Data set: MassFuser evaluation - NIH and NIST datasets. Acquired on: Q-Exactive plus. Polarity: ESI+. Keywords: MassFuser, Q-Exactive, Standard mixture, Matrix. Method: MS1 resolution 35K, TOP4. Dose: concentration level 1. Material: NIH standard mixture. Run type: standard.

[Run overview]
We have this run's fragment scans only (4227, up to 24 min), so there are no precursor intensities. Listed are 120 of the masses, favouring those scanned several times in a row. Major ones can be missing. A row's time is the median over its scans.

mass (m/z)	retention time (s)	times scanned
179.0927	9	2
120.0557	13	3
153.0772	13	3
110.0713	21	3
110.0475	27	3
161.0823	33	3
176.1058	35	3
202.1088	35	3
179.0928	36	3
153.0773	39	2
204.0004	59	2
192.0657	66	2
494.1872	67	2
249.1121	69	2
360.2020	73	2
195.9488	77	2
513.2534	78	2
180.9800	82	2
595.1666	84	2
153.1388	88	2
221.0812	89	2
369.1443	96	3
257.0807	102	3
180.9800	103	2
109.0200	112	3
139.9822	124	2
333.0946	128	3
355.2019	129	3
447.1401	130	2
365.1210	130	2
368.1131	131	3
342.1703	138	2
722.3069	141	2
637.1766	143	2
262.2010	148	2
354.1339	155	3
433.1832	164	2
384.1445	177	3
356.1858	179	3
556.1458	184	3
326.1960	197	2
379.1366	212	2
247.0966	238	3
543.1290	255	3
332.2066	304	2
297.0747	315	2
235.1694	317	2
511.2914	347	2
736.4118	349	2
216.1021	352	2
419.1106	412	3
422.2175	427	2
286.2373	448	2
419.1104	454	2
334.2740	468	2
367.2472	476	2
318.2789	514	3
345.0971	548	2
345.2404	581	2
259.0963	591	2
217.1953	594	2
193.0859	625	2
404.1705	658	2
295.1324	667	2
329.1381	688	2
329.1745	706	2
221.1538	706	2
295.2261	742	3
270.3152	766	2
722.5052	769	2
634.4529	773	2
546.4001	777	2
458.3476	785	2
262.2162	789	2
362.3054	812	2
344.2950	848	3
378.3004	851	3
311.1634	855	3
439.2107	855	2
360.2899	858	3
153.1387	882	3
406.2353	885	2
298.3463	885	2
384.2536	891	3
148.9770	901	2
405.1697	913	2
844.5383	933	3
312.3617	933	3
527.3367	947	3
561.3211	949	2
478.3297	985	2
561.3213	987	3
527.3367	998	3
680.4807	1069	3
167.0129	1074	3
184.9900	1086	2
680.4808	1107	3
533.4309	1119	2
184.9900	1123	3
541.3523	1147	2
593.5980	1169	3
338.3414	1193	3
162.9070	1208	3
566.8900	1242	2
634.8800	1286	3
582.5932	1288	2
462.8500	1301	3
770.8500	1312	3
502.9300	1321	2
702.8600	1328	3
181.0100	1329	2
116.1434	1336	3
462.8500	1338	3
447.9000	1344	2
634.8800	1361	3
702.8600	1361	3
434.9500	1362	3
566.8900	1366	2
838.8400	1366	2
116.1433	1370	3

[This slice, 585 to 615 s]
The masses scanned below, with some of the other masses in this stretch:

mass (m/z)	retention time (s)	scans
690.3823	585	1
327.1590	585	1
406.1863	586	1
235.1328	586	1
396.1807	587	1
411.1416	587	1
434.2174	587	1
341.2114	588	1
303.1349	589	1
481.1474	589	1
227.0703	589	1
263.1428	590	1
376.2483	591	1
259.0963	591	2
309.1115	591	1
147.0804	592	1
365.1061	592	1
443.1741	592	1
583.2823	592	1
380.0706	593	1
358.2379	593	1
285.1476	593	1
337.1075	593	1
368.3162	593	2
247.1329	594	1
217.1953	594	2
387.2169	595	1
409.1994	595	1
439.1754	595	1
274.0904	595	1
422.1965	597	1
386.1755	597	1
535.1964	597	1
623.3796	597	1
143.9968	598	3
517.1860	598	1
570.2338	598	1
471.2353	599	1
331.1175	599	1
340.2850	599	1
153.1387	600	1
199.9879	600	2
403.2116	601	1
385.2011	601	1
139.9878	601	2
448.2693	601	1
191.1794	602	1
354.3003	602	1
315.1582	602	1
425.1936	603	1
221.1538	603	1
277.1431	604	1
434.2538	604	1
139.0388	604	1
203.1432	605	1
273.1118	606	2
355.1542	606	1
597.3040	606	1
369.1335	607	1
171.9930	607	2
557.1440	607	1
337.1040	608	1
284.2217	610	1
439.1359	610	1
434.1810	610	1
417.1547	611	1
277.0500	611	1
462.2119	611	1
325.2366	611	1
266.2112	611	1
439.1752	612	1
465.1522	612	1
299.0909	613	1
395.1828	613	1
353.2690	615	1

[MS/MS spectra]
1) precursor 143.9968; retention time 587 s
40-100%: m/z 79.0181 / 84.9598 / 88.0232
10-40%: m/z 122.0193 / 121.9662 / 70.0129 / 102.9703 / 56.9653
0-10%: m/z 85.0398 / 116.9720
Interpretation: Small ions: 79.0181 C5H3O+. No confident formula. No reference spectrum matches.

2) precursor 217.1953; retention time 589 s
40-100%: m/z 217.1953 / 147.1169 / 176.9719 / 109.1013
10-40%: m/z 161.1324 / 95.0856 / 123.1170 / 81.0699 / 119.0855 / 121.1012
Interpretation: Ion formula C16H25+; adduct and structure open.
Fragment ions:
  217.1953 = C16H25+ (precursor)
  161.1324 = C12H17+ (loss of C4H8)
  147.1169 = C11H15+ (loss of C5H10)
  123.1170 = C9H15+ (loss of C7H10)
  121.1012 = C9H13+ (loss of C7H12)
  119.0855 = C9H11+ (loss of C7H14)
  109.1013 = C8H13+
  95.0856 = C7H11+
  81.0699 = C6H9+

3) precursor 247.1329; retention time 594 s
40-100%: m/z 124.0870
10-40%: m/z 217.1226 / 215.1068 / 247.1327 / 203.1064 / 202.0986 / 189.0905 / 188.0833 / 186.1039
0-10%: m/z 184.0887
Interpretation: Ion formula C15H19O3+; adduct and structure open.
Fragment ions:
  247.1327 = C15H19O3+ (precursor)
  217.1226 = C14H17O2+ (loss of CH2O)
  215.1068 = C14H15O2+ (loss of CH4O)
  203.1064 = C13H15O2+ (loss of C2H4O)
  202.0986 = C13H14O2+•
  189.0905 = C12H13O2+ (loss of C3H6O)
  188.0833 = C12H12O2+•
  186.1039 = C13H14O+•

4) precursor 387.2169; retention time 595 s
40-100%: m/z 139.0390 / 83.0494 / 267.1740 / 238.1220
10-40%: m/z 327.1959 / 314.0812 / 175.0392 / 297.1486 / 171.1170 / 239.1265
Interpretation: C23H31O5+; most likely C23H30O5 as [M+H]+. No structure assigned.
Possible structures for C23H30O5 [M+H]+ (probability):
  Nordeoxyverrucosidin, COc1cc(=O)oc(C(C)=CC(C)=CC(C)=CC2(C)OC(C)C3(C)OC23)c1C, p=0.22
  COc1cc(=O)oc(C=CC=CC=CC(C)=CC2(C)CC(C)(O)C(C)O2)c1C (in silico), p=0.03
  something else, p=0.75
Fragment ions:
  327.1959 = C21H27O3+ (loss of C2H4O2)
  297.1486 = C19H21O3+ (loss of C4H10O2)
  267.1740 = C19H23O+
  175.0392 = C10H7O3+
  171.1170 = C13H15+
  139.0390 = C7H7O3+
  83.0494 = C5H7O+

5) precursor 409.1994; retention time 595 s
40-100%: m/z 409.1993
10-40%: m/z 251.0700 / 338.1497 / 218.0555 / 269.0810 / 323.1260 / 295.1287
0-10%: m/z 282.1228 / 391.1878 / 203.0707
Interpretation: Appears at about the same time as scan 4, and the two masses fit one molecule, C23H30O5, as [M+H]+ there and [M+Na]+ here. Without that clue: No confident formula. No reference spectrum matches.

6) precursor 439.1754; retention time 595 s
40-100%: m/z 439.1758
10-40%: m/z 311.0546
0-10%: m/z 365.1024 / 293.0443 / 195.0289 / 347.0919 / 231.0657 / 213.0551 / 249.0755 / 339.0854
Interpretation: C25H27O7+; most likely C25H26O7 as [M+H]+. No structure assigned. Class: Isoflavonoids.
Fragment ions:
  439.1758 = C25H27O7+ (precursor)
  365.1024 = C21H17O6+ (loss of C4H10O)
  339.0854 = C19H15O6+
  311.0546 = C17H11O6+
  293.0443 = C17H9O5+
  249.0755 = C13H13O5+
  231.0657 = C13H11O4+
  213.0551 = C13H9O3+
  195.0289 = C9H7O5+

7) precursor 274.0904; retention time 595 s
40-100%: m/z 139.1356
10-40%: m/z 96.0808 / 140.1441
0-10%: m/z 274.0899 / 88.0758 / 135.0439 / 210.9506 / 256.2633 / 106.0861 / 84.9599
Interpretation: Small ions: 96.0808 C6H10N+, 88.0758 C4H10NO+. No confident formula. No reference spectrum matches.

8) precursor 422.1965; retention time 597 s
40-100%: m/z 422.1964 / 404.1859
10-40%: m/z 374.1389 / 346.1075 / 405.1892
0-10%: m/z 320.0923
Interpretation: C25H28NO5+; most likely C25H27NO5 as [M+H]+. No structure assigned.
Fragment ions:
  422.1964 = C25H28NO5+ (precursor)
  404.1859 = C25H26NO4+ (loss of H2O)
  374.1389 = C23H20NO4+
  320.0923 = C19H14NO4+

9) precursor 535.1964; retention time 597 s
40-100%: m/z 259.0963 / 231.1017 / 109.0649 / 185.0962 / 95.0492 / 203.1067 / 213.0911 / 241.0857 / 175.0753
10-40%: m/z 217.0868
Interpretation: Ion formula C30H31O9+; adduct and structure open. Class: Naphthopyrans.
Fragment ions:
  259.0963 = C15H15O4+
  241.0857 = C15H13O3+
  231.1017 = C14H15O3+
  217.0868 = C13H13O3+
  213.0911 = C14H13O2+
  203.1067 = C13H15O2+
  185.0962 = C13H13O+
  175.0753 = C11H11O2+
  109.0649 = C7H9O+
  95.0492 = C6H7O+

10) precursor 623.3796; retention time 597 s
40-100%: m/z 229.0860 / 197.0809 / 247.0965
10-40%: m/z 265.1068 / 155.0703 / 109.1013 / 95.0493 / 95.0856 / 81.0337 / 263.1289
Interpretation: Candidate ion formulas, none certain: C34H55O10+ 0.74. If C34H55O10+: fragments: 265.1068 C14H17O5+, 263.1289 C15H19O4+, 247.0965 C14H15O4+, 229.0860 C14H13O3+, 197.0809 C10H13O4+, 155.0703 C8H11O3+, 109.1013 C8H13+, 95.0856 C7H11+, 95.0493 C6H7O+, 81.0337 C5H5O+. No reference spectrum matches.

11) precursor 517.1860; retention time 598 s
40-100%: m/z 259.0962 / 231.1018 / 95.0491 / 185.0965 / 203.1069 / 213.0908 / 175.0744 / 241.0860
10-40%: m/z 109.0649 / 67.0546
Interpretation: Best ion formula, uncertain: C30H29O8+.
Fragment ions:
  259.0962 = C15H15O4+
  241.0860 = C15H13O3+
  231.1018 = C14H15O3+
  213.0908 = C14H13O2+
  203.1069 = C13H15O2+
  185.0965 = C13H13O+
  109.0649 = C7H9O+
  95.0491 = C6H7O+
  67.0546 = C5H7+

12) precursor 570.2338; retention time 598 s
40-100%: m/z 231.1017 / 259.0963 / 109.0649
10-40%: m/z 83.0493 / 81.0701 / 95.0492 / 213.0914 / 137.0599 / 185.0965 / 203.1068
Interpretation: C30H36NO10+; most likely C30H32O10 as [M+NH4]+. No structure assigned. Class: Naphthopyrans.
Fragment ions:
  259.0963 = C15H15O4+
  231.1017 = C14H15O3+
  213.0914 = C14H13O2+
  203.1068 = C13H15O2+
  185.0965 = C13H13O+
  137.0599 = C8H9O2+
  109.0649 = C7H9O+
  95.0492 = C6H7O+
  83.0493 = C5H7O+
  81.0701 = C6H9+

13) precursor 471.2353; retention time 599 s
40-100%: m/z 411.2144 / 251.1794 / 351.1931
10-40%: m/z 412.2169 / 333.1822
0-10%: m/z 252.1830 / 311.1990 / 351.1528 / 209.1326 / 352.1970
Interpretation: C25H36NaO7+; most likely C25H36O7 as [M+Na]+. No structure assigned. Class: Steroids and steroid derivatives.
Fragment ions:
  411.2144 = C23H32NaO5+ (loss of C2H4O2)
  351.1931 = C21H28NaO3+
  333.1822 = C21H26NaO2+
  251.1794 = C19H23+

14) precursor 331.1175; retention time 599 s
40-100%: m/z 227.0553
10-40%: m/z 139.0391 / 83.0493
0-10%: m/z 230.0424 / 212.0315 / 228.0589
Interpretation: C18H19O6+; most likely C18H18O6 as [M+H]+. No structure assigned.
Fragment ions:
  227.0553 = C10H11O6+
  139.0391 = C7H7O3+
  83.0493 = C5H7O+

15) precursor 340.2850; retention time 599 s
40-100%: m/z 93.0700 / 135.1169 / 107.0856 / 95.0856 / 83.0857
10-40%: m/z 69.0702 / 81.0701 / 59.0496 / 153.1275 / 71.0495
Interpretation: C20H38NO3+; most likely C20H34O3 as [M+NH4]+. No structure assigned.
Fragment ions:
  153.1275 = C10H17O+
  135.1169 = C10H15+
  107.0856 = C8H11+
  95.0856 = C7H11+
  93.0700 = C7H9+
  83.0857 = C6H11+
  81.0701 = C6H9+
  71.0495 = C4H7O+
  69.0702 = C5H9+
  59.0496 = C3H7O+

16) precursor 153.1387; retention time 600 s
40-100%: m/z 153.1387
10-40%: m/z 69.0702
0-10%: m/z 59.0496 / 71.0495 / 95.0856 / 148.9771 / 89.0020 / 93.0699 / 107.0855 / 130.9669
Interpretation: Ion formula C9H17N2+; adduct and structure open.
Fragment ions:
  153.1387 = C9H17N2+ (precursor)
  107.0855 = C8H11+ (loss of CH6N2)
  95.0856 = C7H11+ (loss of C2H6N2)
  93.0699 = C7H9+ (loss of C2H8N2)
  69.0702 = C5H9+ (loss of C4H8N2)

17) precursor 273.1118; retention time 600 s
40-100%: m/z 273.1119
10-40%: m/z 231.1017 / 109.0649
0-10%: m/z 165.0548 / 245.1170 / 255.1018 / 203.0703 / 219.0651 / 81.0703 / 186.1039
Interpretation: Ion formula C16H17O4+; adduct and structure open.
Fragment ions:
  273.1119 = C16H17O4+ (precursor)
  255.1018 = C16H15O3+ (loss of H2O)
  245.1170 = C15H17O3+ (loss of CO)
  231.1017 = C14H15O3+ (loss of C2H2O)
  219.0651 = C12H11O4+ (loss of C4H6)
  203.0703 = C12H11O3+ (loss of C4H6O)
  186.1039 = C13H14O+•
  165.0548 = C9H9O3+
  109.0649 = C7H9O+
  81.0703 = C6H9+

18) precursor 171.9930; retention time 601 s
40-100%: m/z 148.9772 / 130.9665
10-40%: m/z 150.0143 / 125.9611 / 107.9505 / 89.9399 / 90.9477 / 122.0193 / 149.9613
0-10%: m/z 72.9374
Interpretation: Likely inorganic or metal-containing ion.

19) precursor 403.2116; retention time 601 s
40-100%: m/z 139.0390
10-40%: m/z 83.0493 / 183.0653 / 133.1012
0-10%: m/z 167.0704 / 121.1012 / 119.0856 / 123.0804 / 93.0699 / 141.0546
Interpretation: C23H31O6+; most likely C23H30O6 as [M+H]+. No structure assigned. Class: Pyrans.
Possible structures (probability):
  COc1cc(=O)oc(C2(C)OC2C(C)=CC(C)=CC2(C)OC(C)C3(C)OC23)c1C as [M+H]+, p=0.18
  COc1cc(=O)oc(C(C)=CC(C)(O)C(O)C(C)=CC2(C)OC(C)C3(C)OC23)c1C as [M+H-H2O]+, p=0.05
  COc1cc(=O)oc(C(C)(O)C(O)C(C)=CC(C)=CC2(C)OC(C)C3(C)OC23)c1C as [M+H-H2O]+, p=0.05
  something else, p=0.72
Fragment ions:
  183.0653 = C9H11O4+
  167.0704 = C9H11O3+
  141.0546 = C7H9O3+
  139.0390 = C7H7O3+
  133.1012 = C10H13+
  123.0804 = C8H11O+
  121.1012 = C9H13+
  119.0856 = C9H11+
  93.0699 = C7H9+
  83.0493 = C5H7O+

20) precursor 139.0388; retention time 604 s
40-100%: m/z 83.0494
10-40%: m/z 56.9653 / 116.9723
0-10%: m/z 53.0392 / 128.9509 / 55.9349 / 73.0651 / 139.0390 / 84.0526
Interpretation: Best ion formula, uncertain: C7H7O3+.
Fragment ions:
  139.0390 = C7H7O3+ (precursor)
  83.0494 = C5H7O+ (loss of C2O2)
  53.0392 = C4H5+ (loss of C3H2O3)

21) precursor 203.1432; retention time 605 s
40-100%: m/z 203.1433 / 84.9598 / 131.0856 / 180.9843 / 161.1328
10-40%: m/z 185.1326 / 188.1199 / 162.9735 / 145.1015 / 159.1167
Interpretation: Ion formula C14H19O+; adduct and structure open.
Fragment ions:
  203.1433 = C14H19O+ (precursor)
  188.1199 = C13H16O+•
  185.1326 = C14H17+ (loss of H2O)
  161.1328 = C12H17+ (loss of C2H2O)
  159.1167 = C12H15+ (loss of C2H4O)
  145.1015 = C11H13+ (loss of C3H6O)
  131.0856 = C10H11+ (loss of C4H8O)

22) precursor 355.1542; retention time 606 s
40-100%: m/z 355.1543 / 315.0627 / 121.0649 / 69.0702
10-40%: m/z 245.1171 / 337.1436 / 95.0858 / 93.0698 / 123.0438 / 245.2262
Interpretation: Best ion formula, uncertain: C21H23O5+.
Fragment ions:
  355.1543 = C21H23O5+ (precursor)
  337.1436 = C21H21O4+ (loss of H2O)
  245.1171 = C15H17O3+
  123.0438 = C7H7O2+
  121.0649 = C8H9O+
  95.0858 = C7H11+
  93.0698 = C7H9+
  69.0702 = C5H9+

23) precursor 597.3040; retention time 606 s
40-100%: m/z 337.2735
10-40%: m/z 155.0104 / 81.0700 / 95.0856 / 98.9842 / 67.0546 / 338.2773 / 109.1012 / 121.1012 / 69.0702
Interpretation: Tentatively the lipid LPI 18:2 (C27H49O12P, [M+H]+).
Fragment ions:
  337.2735 = C21H37O3+
  155.0104 = C3H8O5P+
  121.1012 = C9H13+
  109.1012 = C8H13+
  98.9842 = H4O4P+
  95.0856 = C7H11+
  81.0700 = C6H9+
  69.0702 = C5H9+
  67.0546 = C5H7+

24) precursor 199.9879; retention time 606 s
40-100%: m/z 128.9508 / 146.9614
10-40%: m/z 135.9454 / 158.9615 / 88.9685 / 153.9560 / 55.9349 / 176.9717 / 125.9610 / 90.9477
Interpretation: Likely inorganic or metal-containing ion.

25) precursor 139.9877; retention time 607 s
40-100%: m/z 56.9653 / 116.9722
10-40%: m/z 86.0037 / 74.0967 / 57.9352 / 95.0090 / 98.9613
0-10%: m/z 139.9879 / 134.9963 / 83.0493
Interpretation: Likely inorganic or metal-containing ion.

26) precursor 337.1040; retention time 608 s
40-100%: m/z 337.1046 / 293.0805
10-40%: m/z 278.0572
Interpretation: Best ion formula, uncertain: C18H18NaO5+. This ion alone may not settle the call.

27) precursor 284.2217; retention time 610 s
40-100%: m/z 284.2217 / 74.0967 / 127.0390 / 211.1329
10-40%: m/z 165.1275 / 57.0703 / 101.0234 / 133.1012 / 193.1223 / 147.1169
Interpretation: Ion formula C16H30NO3+; adduct and structure open.
Fragment ions:
  284.2217 = C16H30NO3+ (precursor)
  211.1329 = C12H19O3+ (loss of C4H11N)
  165.1275 = C11H17O+
  147.1169 = C11H15+
  133.1012 = C10H13+
  127.0390 = C6H7O3+
  101.0234 = C4H5O3+
  74.0967 = C4H12N+
  57.0703 = C4H9+

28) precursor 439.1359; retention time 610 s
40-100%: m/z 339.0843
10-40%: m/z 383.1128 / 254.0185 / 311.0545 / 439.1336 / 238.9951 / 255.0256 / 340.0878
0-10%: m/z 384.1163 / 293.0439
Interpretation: C22H24NaO8+; most likely C22H24O8 as [M+Na]+. No structure assigned. Class: Coumarins and derivatives. This ion alone may not settle the call.
Fragment ions:
  439.1336 = C22H24NaO8+ (precursor)
  383.1128 = C21H19O7+
  339.0843 = C17H16NaO6+
  311.0545 = C17H11O6+
  255.0256 = C12H8NaO5+
  254.0185 = C12H7NaO5+•

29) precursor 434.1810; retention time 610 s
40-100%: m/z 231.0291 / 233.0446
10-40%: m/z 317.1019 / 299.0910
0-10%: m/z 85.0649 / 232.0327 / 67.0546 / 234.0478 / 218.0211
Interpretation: Appears at about the same time as scan 28, and the two masses fit one molecule, C22H24O8, as [M+Na]+ there and [M+NH4]+ here. The ion is then C22H28NO8+.
Fragment ions:
  317.1019 = C17H17O6+
  299.0910 = C17H15O5+
  233.0446 = C12H9O5+
  231.0291 = C12H7O5+
  85.0649 = C5H9O+
  67.0546 = C5H7+

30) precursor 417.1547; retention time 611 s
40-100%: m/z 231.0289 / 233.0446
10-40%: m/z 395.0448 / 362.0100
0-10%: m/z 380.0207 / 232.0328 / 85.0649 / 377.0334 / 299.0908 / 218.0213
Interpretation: Comes out with scan 28, and the two masses fit one molecule, C22H24O8, as [M+Na]+ there and [M+H]+ here. So this ion is probably C22H25O8+.
Possible structures for C22H24O8 [M+H]+ (probability):
  CC=C(C)C(=O)OC(C)(C)C(O)COc1c2occc2c(OC)c2ccc(=O)oc12 (in silico), p=0.05
  7H-Furo[3,2-g][1]benzopyran, 2-butenoic acid deriv., CC=C(C)C(=O)OC(COc1c2ccoc2c(OC)c2oc(=O)ccc12)C(C)(C)O, p=0.05
  CC=C(C)C(=O)OC(COc1c2occc2c(OC)c2ccc(=O)oc12)C(C)(C)O, p=0.04
  something else, p=0.86
Fragment ions:
  299.0908 = C17H15O5+
  233.0446 = C12H9O5+
  231.0289 = C12H7O5+
  85.0649 = C5H9O+

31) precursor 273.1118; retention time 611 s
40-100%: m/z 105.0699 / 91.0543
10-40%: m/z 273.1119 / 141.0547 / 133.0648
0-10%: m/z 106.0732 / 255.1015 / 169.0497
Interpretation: C16H17O4+; most likely C16H16O4 as [M+H]+. No structure assigned. Class: Linear 1,3-diarylpropanoids.
Fragment ions:
  273.1119 = C16H17O4+ (precursor)
  141.0547 = C7H9O3+
  133.0648 = C9H9O+
  105.0699 = C8H9+
  91.0543 = C7H7+

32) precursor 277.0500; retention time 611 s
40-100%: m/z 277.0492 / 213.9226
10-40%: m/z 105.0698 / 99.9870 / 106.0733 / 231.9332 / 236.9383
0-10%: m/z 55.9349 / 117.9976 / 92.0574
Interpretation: Likely inorganic or metal-containing ion. A better scan would help confirm this.

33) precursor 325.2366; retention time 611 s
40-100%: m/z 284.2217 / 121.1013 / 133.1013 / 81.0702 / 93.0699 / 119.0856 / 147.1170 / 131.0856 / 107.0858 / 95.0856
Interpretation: C19H33O4+; most likely C19H32O4 as [M+H]+. No structure assigned.
Fragment ions:
  147.1170 = C11H15+
  133.1013 = C10H13+
  131.0856 = C10H11+
  121.1013 = C9H13+
  119.0856 = C9H11+
  107.0858 = C8H11+
  95.0856 = C7H11+
  93.0699 = C7H9+
  81.0702 = C6H9+

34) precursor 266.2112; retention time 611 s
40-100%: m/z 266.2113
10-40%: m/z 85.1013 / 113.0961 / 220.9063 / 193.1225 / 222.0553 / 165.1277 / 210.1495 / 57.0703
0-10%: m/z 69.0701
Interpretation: Tentatively the lipid FA 12:3;O amide of isobutylamine (C16H27NO2, [M+H]+).
Fragment ions:
  266.2113 = C16H28NO2+ (precursor)
  210.1495 = C12H20NO2+ (loss of C4H8)
  193.1225 = C12H17O2+ (loss of C4H11N)
  165.1277 = C11H17O+
  113.0961 = C7H13O+
  85.1013 = C6H13+
  69.0701 = C5H9+
  57.0703 = C4H9+

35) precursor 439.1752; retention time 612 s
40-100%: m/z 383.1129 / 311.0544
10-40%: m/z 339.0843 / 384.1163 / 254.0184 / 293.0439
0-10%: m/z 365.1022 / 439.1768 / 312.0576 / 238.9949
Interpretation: C25H27O7+; most likely C25H26O7 as [M+H]+. No structure assigned. Class: Isoflavonoids.
Fragment ions:
  439.1768 = C25H27O7+ (precursor)
  383.1129 = C21H19O7+ (loss of C4H8)
  365.1022 = C21H17O6+ (loss of C4H10O)
  311.0544 = C17H11O6+
  293.0439 = C17H9O5+

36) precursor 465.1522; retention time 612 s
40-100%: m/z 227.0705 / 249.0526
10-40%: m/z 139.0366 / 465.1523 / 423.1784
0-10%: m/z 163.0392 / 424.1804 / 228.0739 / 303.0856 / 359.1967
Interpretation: C24H26NaO8+; most likely C24H26O8 as [M+Na]+. No structure assigned. Class: Coumarins and derivatives.
Fragment ions:
  465.1523 = C24H26NaO8+ (precursor)
  303.0856 = C16H15O6+
  249.0526 = C14H10NaO3+
  227.0705 = C14H11O3+
  163.0392 = C9H7O3+
  139.0366 = C5H8NaO3+

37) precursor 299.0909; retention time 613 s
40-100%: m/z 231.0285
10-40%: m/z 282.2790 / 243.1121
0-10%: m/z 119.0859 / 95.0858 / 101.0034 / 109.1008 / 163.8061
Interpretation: Ion formula C17H15O5+; adduct and structure open.
Possible structures for C17H16O6 [M+H-H2O]+ (probability):
  Byakangelicol, COc1c2ccoc2c(OCC2OC2(C)C)c2oc(=O)ccc12, p=0.29
  Apaensin, C=C(C)C(O)COc1c2ccoc2c(OC)c2oc(=O)ccc12, p=0.04
  something else, p=0.67
Fragment ions:
  231.0285 = C12H7O5+ (loss of C5H8)
  119.0859 = C9H11+

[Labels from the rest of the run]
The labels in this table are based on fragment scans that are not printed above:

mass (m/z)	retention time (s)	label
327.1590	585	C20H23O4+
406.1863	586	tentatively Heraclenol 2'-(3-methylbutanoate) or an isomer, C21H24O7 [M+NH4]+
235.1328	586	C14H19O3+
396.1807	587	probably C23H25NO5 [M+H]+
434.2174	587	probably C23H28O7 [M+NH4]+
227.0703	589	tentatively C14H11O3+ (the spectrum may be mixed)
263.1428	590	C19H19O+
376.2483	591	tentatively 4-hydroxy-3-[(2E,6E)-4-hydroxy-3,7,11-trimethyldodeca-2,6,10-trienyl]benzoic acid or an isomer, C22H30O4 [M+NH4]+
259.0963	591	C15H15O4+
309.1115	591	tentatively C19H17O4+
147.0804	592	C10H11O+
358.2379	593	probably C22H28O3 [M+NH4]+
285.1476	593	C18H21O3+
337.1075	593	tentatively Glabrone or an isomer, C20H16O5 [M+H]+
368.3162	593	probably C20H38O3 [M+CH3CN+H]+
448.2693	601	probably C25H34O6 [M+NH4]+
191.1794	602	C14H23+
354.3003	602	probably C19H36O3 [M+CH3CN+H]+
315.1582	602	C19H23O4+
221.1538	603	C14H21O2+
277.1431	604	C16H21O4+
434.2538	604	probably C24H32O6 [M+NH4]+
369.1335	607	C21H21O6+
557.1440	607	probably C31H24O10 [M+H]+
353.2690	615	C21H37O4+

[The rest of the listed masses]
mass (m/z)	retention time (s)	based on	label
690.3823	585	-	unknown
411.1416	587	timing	probably [M+Na]+ of the molecule that gives 406.1863 (tentatively Heraclenol 2'-(3-methylbutanoate) or an isomer)
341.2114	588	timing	probably [M+H-H2O]+ of the molecule that gives 376.2483 (C22H30O4)
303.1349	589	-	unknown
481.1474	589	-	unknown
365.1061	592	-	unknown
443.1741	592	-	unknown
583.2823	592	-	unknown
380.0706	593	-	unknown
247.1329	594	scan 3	C15H19O3+
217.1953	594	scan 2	C16H25+
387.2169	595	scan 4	probably C23H30O5 [M+H]+
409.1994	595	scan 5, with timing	probably [M+Na]+ of the molecule that gives 387.2169 (C23H30O5)
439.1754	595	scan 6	probably C25H26O7 [M+H]+
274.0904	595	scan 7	unknown
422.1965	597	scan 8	probably C25H27NO5 [M+H]+
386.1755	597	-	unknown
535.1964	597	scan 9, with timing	probably [M+H-H2O]+ of the molecule that gives 570.2338 (C30H32O10)
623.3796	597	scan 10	unknown
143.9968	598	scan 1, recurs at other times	unknown (perhaps background, or a peak's tail)
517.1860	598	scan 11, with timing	probably [M+H-2H2O]+ of the molecule that gives 570.2338 (C30H32O10)
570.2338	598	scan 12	probably C30H32O10 [M+NH4]+
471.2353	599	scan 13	probably C25H36O7 [M+Na]+
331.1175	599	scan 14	probably C18H18O6 [M+H]+
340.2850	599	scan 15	probably C20H34O3 [M+NH4]+
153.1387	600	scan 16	C9H17N2+
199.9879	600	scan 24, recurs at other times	probably an inorganic or metal-containing ion (perhaps background, or a peak's tail)
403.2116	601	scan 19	probably C23H30O6 [M+H]+
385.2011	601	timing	probably [M+H-H2O]+ of the molecule that gives 403.2116 (C23H30O6)
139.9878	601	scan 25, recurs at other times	probably an inorganic or metal-containing ion (perhaps background, or a peak's tail)
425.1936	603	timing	probably [M+Na]+ of the molecule that gives 403.2116 (C23H30O6)
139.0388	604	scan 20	tentatively C7H7O3+
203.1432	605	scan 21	C14H19O+
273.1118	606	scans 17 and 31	probably C16H16O4 [M+H]+
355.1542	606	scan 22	tentatively C21H23O5+
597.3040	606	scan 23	tentatively LPI 18:2, C27H49O12P [M+H]+
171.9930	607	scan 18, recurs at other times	probably an inorganic or metal-containing ion (perhaps background, or a peak's tail)
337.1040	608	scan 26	tentatively C18H18NaO5+
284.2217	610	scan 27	C16H30NO3+
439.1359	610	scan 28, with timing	probably [M+Na]+ of the molecule that gives 417.1547 (C22H24O8)
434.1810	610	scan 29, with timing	probably [M+NH4]+ of the molecule that gives 417.1547 (C22H24O8)
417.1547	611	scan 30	probably C22H24O8 [M+H]+
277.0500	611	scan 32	probably an inorganic or metal-containing ion
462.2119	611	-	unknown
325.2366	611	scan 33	probably C19H32O4 [M+H]+
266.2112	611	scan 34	tentatively FA 12:3;O amide of isobutylamine, C16H27NO2 [M+H]+
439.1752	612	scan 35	probably C25H26O7 [M+H]+
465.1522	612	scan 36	probably C24H26O8 [M+Na]+
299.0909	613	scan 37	C17H15O5+
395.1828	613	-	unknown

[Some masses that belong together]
- At 586 s, 2 masses probably come from one molecule, tentatively Heraclenol 2'-(3-methylbutanoate) or an isomer (C21H24O7): 406.1863 [M+NH4]+ and 411.1416 [M+Na]+.
- At 591 s, 2 masses probably come from one molecule, tentatively 4-hydroxy-3-[(2E,6E)-4-hydroxy-3,7,11-trimethyldodeca-2,6,10-trienyl]benzoic acid or an isomer (C22H30O4): 376.2483 [M+NH4]+ and 341.2114 [M+H-H2O]+.
- At 595 s, 2 masses probably come from one molecule, C23H30O5: 387.2169 [M+H]+ and 409.1994 [M+Na]+.
- At 598 s, 3 masses probably come from one molecule, C30H32O10: 570.2338 [M+NH4]+, 535.1964 [M+H-H2O]+ and 517.1860 [M+H-2H2O]+.
- At 601 s, 3 masses probably come from one molecule, C23H30O6: 403.2116 [M+H]+, 425.1936 [M+Na]+ and 385.2011 [M+H-H2O]+.
- At 611 s, 3 masses probably come from one molecule, C22H24O8: 417.1547 [M+H]+, 439.1359 [M+Na]+ and 434.1810 [M+NH4]+.